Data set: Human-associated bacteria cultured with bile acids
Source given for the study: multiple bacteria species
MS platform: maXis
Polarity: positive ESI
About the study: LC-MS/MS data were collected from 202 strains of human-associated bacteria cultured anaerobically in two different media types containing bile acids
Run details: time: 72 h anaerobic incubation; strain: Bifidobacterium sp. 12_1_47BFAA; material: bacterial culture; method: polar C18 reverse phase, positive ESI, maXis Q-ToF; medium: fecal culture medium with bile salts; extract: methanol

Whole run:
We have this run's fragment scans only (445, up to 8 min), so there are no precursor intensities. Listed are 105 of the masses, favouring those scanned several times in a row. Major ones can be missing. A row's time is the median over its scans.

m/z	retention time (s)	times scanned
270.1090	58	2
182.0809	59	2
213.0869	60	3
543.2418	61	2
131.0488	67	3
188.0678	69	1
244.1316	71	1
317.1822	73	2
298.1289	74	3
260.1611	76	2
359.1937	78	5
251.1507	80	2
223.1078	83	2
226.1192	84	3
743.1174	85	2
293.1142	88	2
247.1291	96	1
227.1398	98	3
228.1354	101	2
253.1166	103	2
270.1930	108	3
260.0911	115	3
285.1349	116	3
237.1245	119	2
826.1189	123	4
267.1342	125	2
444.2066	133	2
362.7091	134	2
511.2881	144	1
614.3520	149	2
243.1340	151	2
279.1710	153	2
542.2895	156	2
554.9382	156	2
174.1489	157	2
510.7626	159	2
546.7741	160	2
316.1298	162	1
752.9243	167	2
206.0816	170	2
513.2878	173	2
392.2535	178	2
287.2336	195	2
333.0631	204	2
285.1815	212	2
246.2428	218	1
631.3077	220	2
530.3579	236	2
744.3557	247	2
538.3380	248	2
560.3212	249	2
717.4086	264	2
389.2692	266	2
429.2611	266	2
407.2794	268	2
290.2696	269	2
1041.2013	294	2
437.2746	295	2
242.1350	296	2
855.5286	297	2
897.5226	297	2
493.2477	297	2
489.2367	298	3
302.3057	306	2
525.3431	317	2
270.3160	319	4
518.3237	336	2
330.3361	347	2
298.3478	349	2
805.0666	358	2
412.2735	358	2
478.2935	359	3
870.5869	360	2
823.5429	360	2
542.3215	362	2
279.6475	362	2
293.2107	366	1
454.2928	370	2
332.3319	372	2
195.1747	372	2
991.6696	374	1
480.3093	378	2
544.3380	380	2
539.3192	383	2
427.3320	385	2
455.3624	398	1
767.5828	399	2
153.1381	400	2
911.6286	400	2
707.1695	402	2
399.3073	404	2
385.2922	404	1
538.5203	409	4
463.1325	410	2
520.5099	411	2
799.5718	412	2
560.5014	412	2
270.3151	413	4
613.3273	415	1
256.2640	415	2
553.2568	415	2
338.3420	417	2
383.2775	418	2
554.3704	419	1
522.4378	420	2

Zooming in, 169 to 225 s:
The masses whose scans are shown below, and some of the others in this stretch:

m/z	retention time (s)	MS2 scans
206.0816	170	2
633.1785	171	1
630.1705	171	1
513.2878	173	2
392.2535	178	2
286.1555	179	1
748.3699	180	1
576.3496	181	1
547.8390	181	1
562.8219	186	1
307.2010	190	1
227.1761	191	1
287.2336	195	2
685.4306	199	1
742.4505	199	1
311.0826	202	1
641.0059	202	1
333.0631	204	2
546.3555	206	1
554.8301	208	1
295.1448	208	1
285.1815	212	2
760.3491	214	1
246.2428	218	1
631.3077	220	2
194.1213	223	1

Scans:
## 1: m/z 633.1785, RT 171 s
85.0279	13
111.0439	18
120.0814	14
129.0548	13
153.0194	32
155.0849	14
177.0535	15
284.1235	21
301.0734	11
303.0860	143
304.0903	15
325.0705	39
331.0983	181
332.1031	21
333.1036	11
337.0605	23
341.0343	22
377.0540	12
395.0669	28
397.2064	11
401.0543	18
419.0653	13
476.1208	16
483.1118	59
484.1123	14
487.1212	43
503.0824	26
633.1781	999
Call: Likely Hesperidin, COc1ccc(C2CC(=O)c3c(O)cc(OC4OC(COC5OC(C)C(O)C(O)C5O)C(O)C(O)C4O)cc3O2)cc1O or a close isomer (C28H34O15, [M+Na]+). Estimated probability 0.89. Likely class: Flavonoids.
Candidates for C28H34O15 [M+Na]+, with the chance of each:
- Hesperidin, COc1ccc(C2CC(=O)c3c(O)cc(OC4OC(COC5OC(C)C(O)C(O)C5O)C(O)C(O)C4O)cc3O2)cc1O: 0.30
- Neohesperidin, COc1ccc(C2CC(=O)c3c(O)cc(OC4OC(CO)C(O)C(O)C4OC4OC(C)C(O)C(O)C4O)cc3O2)cc1O: 0.10
- COc1cc(C2CC(=O)c3c(O)cc(OC4OC(CO)C(O)C(O)C4OC4OC(C)C(O)C(O)C4O)cc3O2)ccc1O: 0.04
- not listed: 0.56
Peak assignments:
- 85.0279 = C4H5O2+
- 111.0439 = C6H7O2+
- 129.0548 = C6H9O3+
- 155.0849 = C12H11+
- 303.0860 = C16H15O6+
- 325.0705 = C18H13O6+
- 487.1212 = C22H24NaO11+
- 503.0824 = C21H20NaO13+
- 633.1781 = precursor

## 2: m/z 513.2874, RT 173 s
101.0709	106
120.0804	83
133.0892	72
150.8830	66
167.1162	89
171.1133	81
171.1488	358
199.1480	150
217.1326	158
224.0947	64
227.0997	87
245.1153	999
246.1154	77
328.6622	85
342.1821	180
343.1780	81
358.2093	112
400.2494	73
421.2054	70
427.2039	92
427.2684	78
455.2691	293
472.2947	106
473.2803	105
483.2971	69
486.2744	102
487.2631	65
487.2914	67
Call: Losses from the precursor: HCN to 486.2744. By mass alone: 120.0804 C8H10N+, 101.0709 C4H9N2O+.

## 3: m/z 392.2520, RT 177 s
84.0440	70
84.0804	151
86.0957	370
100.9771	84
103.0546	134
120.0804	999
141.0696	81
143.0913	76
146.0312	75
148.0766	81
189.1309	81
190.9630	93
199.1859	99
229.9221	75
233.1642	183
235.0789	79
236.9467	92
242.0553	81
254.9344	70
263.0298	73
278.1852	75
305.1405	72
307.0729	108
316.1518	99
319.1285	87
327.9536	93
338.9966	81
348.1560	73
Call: C21H34N3O4+; most likely C21H33N3O4 as [M+H]+. No structure assigned. A better scan would help confirm this. Estimated probability 0.70.
Candidates for C21H33N3O4 [M+H]+, with the chance of each:
- Leu-Phe-Leu, CC(C)CC(N)C(=O)NC(Cc1ccccc1)C(=O)NC(CC(C)C)C(=O)O: 0.11
- Leu-Leu-Phe, CC(C)CC(N)C(=O)NC(CC(C)C)C(=O)NC(Cc1ccccc1)C(=O)O: 0.08
- Leu-Phe-Ile, CCC(C)C(NC(=O)C(Cc1ccccc1)NC(=O)C(N)CC(C)C)C(=O)O: 0.05
- Phe-Ile-Leu, CCC(C)C(NC(=O)C(N)Cc1ccccc1)C(=O)NC(CC(C)C)C(=O)O: 0.04
- Phe-Leu-Ile, CCC(C)C(NC(=O)C(CC(C)C)NC(=O)C(N)Cc1ccccc1)C(=O)O: 0.04
- not listed: 0.68
Peak assignments:
- 84.0440 = C4H6NO+
- 84.0804 = C5H10N+
- 86.0957 = C5H12N+
- 103.0546 = C8H7+
- 120.0804 = C8H10N+
- 141.0696 = C11H9+
- 148.0766 = C9H10NO+
- 233.1642 = C14H21N2O+
- 278.1852 = C15H24N3O2+

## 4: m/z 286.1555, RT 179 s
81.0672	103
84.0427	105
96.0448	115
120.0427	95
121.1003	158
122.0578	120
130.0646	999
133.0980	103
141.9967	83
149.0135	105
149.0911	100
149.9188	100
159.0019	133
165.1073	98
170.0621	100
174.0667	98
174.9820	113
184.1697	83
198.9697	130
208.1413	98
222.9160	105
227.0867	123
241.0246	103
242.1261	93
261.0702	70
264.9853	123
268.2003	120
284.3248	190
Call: Best ion formula, uncertain: C16H20N3O2+. Some main peaks are unassigned, so the spectrum may be mixed.

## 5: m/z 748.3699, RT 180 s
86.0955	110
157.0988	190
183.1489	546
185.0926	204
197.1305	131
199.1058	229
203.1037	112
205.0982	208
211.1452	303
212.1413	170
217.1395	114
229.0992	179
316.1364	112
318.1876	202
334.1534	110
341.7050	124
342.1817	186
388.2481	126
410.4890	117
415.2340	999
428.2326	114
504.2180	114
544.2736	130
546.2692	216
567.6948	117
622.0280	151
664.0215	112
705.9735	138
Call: Best ion formula, uncertain: C35H54N7O9S+. Estimated probability 0.58.
Candidates for C35H53N7O9S [M+H]+, with the chance of each:
- CSCCC(NC(=O)C(NC(=O)C(N)C(C)O)C(C)O)C(=O)N1CCCC1C(=O)NC(CC(C)C)C(=O)NC(Cc1c[nH]c2ccccc12)C(=O)O: 0.25
- not listed: 0.75
Peak assignments:
- 86.0955 = C5H12N+
- 183.1489 = C10H19N2O+
- 185.0926 = C8H13N2O3+
- 199.1058 = C7H13N5O2+•
- 205.0982 = C11H13N2O2+
- 211.1452 = C11H19N2O2+
- 217.1395 = C7H17N6O2+

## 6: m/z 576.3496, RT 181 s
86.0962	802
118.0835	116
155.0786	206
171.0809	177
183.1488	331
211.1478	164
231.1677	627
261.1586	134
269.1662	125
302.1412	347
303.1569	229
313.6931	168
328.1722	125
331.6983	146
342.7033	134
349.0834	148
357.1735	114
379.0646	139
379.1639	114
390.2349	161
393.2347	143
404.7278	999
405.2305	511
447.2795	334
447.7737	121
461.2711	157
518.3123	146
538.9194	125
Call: By mass alone: 86.0962 C5H12N+. Often a marker: 86.0962 (leucine or isoleucine immonium); isomers are possible.

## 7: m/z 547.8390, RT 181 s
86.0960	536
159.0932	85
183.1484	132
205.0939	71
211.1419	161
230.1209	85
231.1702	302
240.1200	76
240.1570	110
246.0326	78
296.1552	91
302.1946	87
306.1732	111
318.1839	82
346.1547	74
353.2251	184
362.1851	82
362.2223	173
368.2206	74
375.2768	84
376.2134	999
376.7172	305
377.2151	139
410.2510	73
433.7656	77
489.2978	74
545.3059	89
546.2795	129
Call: By mass alone: 86.0960 C5H12N+. Often a marker: 86.0960 (leucine or isoleucine immonium); isomers are possible.

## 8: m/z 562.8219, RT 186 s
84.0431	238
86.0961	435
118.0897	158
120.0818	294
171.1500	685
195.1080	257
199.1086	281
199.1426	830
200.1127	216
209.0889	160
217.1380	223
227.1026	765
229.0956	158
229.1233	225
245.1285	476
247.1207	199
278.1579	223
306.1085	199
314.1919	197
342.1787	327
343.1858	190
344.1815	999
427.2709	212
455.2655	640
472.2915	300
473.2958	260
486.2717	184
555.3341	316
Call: By mass alone: 171.1500 C9H19N2O+, 86.0961 C5H12N+. Often a marker: 86.0961 (leucine or isoleucine immonium); isomers are possible.

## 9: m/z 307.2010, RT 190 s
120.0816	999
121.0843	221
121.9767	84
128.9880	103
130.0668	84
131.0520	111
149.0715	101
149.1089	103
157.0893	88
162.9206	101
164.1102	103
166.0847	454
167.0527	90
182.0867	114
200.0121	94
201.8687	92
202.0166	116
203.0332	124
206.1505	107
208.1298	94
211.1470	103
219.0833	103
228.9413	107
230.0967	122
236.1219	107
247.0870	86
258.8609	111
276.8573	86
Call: Best ion formula, uncertain: C17H27N2O3+. Some main peaks are unassigned, so the spectrum may be mixed.

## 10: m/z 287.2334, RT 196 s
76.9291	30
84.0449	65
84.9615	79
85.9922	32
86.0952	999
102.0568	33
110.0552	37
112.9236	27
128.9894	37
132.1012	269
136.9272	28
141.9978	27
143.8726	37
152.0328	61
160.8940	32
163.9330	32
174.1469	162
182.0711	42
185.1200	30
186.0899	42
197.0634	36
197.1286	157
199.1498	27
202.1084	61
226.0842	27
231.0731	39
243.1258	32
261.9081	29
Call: C15H31N2O3+; most likely C15H30N2O3 as [M+H]+. No structure assigned.

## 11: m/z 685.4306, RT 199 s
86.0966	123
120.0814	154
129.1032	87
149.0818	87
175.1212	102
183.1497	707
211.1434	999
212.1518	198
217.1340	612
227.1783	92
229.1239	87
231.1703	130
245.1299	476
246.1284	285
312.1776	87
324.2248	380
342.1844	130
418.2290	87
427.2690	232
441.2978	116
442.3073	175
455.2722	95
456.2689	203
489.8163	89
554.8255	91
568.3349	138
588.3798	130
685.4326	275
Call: Best ion formula, uncertain: C36H57N6O7+. A better scan would help confirm this. Estimated probability 0.80.
Candidates for C36H56N6O7 [M+H]+, with the chance of each:
- CCC(C)C(NC(=O)C(NC(=O)C1CCCN1C(=O)C(Cc1ccccc1)NC(=O)C1CCCN1)C(C)CC)C(=O)NC(C(=O)O)C(C)C: 0.13
- CCC(C)C(N)C(=O)N1CCCC1C(=O)NC(Cc1ccccc1)C(=O)N1CCCC1C(=O)NC(CC(C)C)C(=O)NC(C(=O)O)C(C)C (in silico): 0.04
- not listed: 0.83
Peak assignments:
- 86.0966 = C5H12N+
- 120.0814 = C8H10N+
- 129.1032 = C6H13N2O+
- 149.0818 = C7H9N4+
- 183.1497 = C10H19N2O+
- 211.1434 = C11H19N2O2+
- 217.1340 = C13H17N2O+
- 227.1783 = C17H23+
- 231.1703 = C11H23N2O3+
- 245.1299 = C14H17N2O2+
- 246.1284 = C18H16N+
- 312.1776 = C11H26N3O7+
- 324.2248 = C12H30N5O5+
- 342.1844 = C24H24NO+
- 418.2290 = C17H32N5O7+
- 442.3073 = C26H40N3O3+
- 456.2689 = C22H38N3O7+
- 568.3349 = C32H46N3O6+
- 685.4326 = precursor

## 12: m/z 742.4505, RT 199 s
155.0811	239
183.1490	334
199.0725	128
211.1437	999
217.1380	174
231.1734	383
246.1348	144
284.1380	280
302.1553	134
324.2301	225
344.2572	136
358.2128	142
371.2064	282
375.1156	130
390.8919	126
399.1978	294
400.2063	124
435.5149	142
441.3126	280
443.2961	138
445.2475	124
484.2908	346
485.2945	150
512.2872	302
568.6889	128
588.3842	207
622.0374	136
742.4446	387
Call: Best ion formula, uncertain: C38H60N7O8+. Estimated probability 0.78.
Candidates for C38H59N7O8 [M+H]+, with the chance of each:
- CCC(C)C(NC(=O)C(NC(=O)C1CCCN1C(=O)C(Cc1ccccc1)NC(=O)C1CCCN1C(=O)CN)C(C)CC)C(=O)NC(C(=O)O)C(C)C: 0.39
- CCC(C)C(NC(=O)C1CCCN1C(=O)C(Cc1ccccc1)NC(=O)C1CCCN1C(=O)CN)C(=O)NC(CC(C)C)C(=O)NC(C(=O)O)C(C)C: 0.17
- not listed: 0.44
Peak assignments:
- 155.0811 = C7H11N2O2+
- 183.1490 = C10H19N2O+
- 211.1437 = C11H19N2O2+
- 231.1734 = C16H23O+
- 358.2128 = C20H28N3O3+
- 445.2475 = C28H33N2O3+
- 512.2872 = C27H38N5O5+
- 742.4446 = precursor

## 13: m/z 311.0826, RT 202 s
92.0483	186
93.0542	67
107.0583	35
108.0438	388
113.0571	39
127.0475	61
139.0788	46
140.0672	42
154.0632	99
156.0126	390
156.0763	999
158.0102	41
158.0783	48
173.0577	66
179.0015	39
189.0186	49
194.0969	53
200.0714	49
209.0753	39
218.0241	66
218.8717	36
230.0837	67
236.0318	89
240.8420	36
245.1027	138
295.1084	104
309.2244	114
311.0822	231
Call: Likely Sulfadimethoxine, COc1cc(NS(=O)(=O)c2ccc(N)cc2)nc(OC)n1 (C12H14N4O4S, [M+H]+). Estimated probability 0.75.
Candidates for C12H14N4O4S [M+H]+, with the chance of each:
- Sulfadimethoxine, COc1cc(NS(=O)(=O)c2ccc(N)cc2)nc(OC)n1: 0.75
- sulphamoprine, COc1cc(OC)nc(NS(=O)(=O)c2ccc(N)cc2)n1: 0.09
- Sulfadoxine, COc1ncnc(NS(=O)(=O)c2ccc(N)cc2)c1OC: 0.05
- not listed: 0.11
Peak assignments:
- 108.0438 = C6H6NO+
- 156.0763 = C6H10N3O2+
- 218.0241 = C6H8N3O4S+
- 245.1027 = C12H13N4O2+
- 311.0822 = precursor

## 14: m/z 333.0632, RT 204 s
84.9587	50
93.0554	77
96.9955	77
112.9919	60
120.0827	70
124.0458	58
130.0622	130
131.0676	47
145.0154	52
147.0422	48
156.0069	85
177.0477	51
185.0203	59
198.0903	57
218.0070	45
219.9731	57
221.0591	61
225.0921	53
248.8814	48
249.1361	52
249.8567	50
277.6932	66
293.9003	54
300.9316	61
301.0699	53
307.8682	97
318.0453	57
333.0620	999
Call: Appears at about the same time as scan 13, and together they fit one molecule, C12H14N4O4S, as [M+H]+ there and [M+Na]+ here. The ion is then C12H14N4NaO4S+.

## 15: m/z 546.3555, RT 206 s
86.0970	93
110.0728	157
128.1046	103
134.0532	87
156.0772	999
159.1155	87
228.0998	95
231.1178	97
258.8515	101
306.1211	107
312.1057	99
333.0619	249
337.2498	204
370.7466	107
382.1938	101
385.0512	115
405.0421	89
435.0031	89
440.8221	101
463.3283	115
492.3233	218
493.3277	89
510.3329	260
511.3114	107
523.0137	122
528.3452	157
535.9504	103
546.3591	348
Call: Best ion formula, uncertain: C30H48N3O6+. Estimated probability 0.80.
Peak assignments:
- 86.0970 = C5H12N+
- 156.0772 = C6H10N3O2+
- 231.1178 = C18H15+
- 306.1211 = C15H18N2O5+•
- 337.2498 = C19H33N2O3+
- 463.3283 = C27H45NO5+•
- 492.3233 = C30H42N3O3+
- 510.3329 = C30H44N3O4+
- 528.3452 = C30H46N3O5+
- 546.3591 = precursor

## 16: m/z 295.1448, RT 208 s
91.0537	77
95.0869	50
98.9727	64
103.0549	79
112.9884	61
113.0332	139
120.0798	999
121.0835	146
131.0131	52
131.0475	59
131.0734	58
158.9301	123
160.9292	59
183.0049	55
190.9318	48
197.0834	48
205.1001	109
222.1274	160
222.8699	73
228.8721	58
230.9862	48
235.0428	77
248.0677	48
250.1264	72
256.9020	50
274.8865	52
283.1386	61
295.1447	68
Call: Best ion formula, uncertain: C18H19N2O2+. Estimated probability 0.55.
Peak assignments:
- 91.0537 = C7H7+
- 103.0549 = C8H7+
- 120.0798 = C8H10N+
- 205.1001 = C16H13+
- 222.1274 = C16H16N+
- 295.1447 = precursor

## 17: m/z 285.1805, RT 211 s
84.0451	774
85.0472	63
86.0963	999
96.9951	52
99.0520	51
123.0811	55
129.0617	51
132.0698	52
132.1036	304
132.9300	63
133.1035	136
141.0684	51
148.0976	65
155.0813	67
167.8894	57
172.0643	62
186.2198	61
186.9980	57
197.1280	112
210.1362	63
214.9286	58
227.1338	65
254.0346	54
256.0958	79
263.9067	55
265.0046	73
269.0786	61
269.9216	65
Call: Best ion formula, uncertain: C14H25N2O4+. Estimated probability 0.65.
Peak assignments:
- 84.0451 = C4H6NO+
- 86.0963 = C5H12N+
- 123.0811 = C8H11O+
- 148.0976 = C6H14NO3+
- 155.0813 = C7H11N2O2+
- 197.1280 = C10H17N2O2+

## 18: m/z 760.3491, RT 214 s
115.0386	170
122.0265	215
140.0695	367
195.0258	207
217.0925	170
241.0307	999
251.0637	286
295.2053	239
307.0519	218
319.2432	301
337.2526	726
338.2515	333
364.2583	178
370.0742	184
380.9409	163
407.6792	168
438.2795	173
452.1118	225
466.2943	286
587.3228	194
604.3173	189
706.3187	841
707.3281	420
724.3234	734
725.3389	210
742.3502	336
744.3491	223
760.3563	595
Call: Losses from the precursor: 3 H2O to 706.3187. By mass alone: 115.0386 C5H7O3+.

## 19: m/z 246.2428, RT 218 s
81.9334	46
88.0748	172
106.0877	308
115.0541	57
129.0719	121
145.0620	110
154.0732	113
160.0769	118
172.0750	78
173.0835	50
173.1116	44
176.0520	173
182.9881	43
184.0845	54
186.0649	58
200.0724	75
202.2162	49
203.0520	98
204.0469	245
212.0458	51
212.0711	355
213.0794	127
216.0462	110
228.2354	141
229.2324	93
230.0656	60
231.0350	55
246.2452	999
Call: By mass alone: 88.0748 C4H10NO+.

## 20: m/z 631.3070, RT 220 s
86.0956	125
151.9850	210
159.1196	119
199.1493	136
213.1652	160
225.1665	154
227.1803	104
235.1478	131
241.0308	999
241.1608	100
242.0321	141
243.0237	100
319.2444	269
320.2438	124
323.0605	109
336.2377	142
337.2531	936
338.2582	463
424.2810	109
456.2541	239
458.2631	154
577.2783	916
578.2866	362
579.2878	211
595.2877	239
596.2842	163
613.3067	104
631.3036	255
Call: C30H51N2O8S2+; most likely C30H50N2O8S2 as [M+H]+. No structure assigned. Estimated probability 0.88.
Candidates for C30H50N2O8S2 [M+H]+, with the chance of each:
- CC(CCC(=O)NC(CSSCC(N)C(=O)O)C(=O)O)C1CCC2C3C(O)CC4CC(O)CCC4(C)C3CC(O)C12C (in silico): 0.23
- not listed: 0.77
Peak assignments:
- 86.0956 = C5H12N+
- 159.1196 = C9H19S+
- 199.1493 = C15H19+
- 225.1665 = C14H25S+
- 227.1803 = C17H23+
- 241.1608 = C14H25OS+
- 319.2444 = C21H35S+
- 577.2783 = C30H45N2O5S2+
- 578.2866 = C30H46N2O5S2+•
- 579.2878 = C27H49NO8S2+•
- 595.2877 = C30H47N2O6S2+
- 631.3036 = precursor

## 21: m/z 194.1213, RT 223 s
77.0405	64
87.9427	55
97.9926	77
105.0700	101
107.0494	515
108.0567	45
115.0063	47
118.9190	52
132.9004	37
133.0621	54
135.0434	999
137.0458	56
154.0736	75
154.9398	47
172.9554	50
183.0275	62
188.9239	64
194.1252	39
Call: Unassigned.

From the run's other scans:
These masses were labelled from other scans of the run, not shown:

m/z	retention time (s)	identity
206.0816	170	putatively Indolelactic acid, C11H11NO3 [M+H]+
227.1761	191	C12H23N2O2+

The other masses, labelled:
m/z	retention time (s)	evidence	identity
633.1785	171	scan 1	likely Hesperidin or an isomer, C28H34O15 [M+Na]+
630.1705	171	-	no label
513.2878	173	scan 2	no label
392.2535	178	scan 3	probably C21H33N3O4 [M+H]+
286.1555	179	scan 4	tentatively C16H20N3O2+ (the spectrum may be mixed)
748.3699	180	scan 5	tentatively C35H54N7O9S+
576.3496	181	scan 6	no label
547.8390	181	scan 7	no label
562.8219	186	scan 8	no label
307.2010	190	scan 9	tentatively C17H27N2O3+ (the spectrum may be mixed)
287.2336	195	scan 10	probably C15H30N2O3 [M+H]+
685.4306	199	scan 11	tentatively C36H57N6O7+
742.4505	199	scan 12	tentatively C38H60N7O8+
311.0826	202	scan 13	likely Sulfadimethoxine, C12H14N4O4S [M+H]+, often an added standard
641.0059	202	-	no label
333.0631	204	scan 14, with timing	probably [M+Na]+ of the molecule that gives 311.0826 (likely Sulfadimethoxine), often an added standard
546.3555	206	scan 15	tentatively C30H48N3O6+
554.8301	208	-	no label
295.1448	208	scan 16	tentatively C18H19N2O2+
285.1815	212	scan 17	tentatively C14H25N2O4+
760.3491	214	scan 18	no label
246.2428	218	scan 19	no label
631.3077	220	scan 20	probably C30H50N2O8S2 [M+H]+
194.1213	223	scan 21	no label

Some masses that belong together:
- At 202 s, 2 masses probably come from one molecule, likely Sulfadimethoxine (C12H14N4O4S), often an added standard: 311.0826 [M+H]+ and 333.0631 [M+Na]+.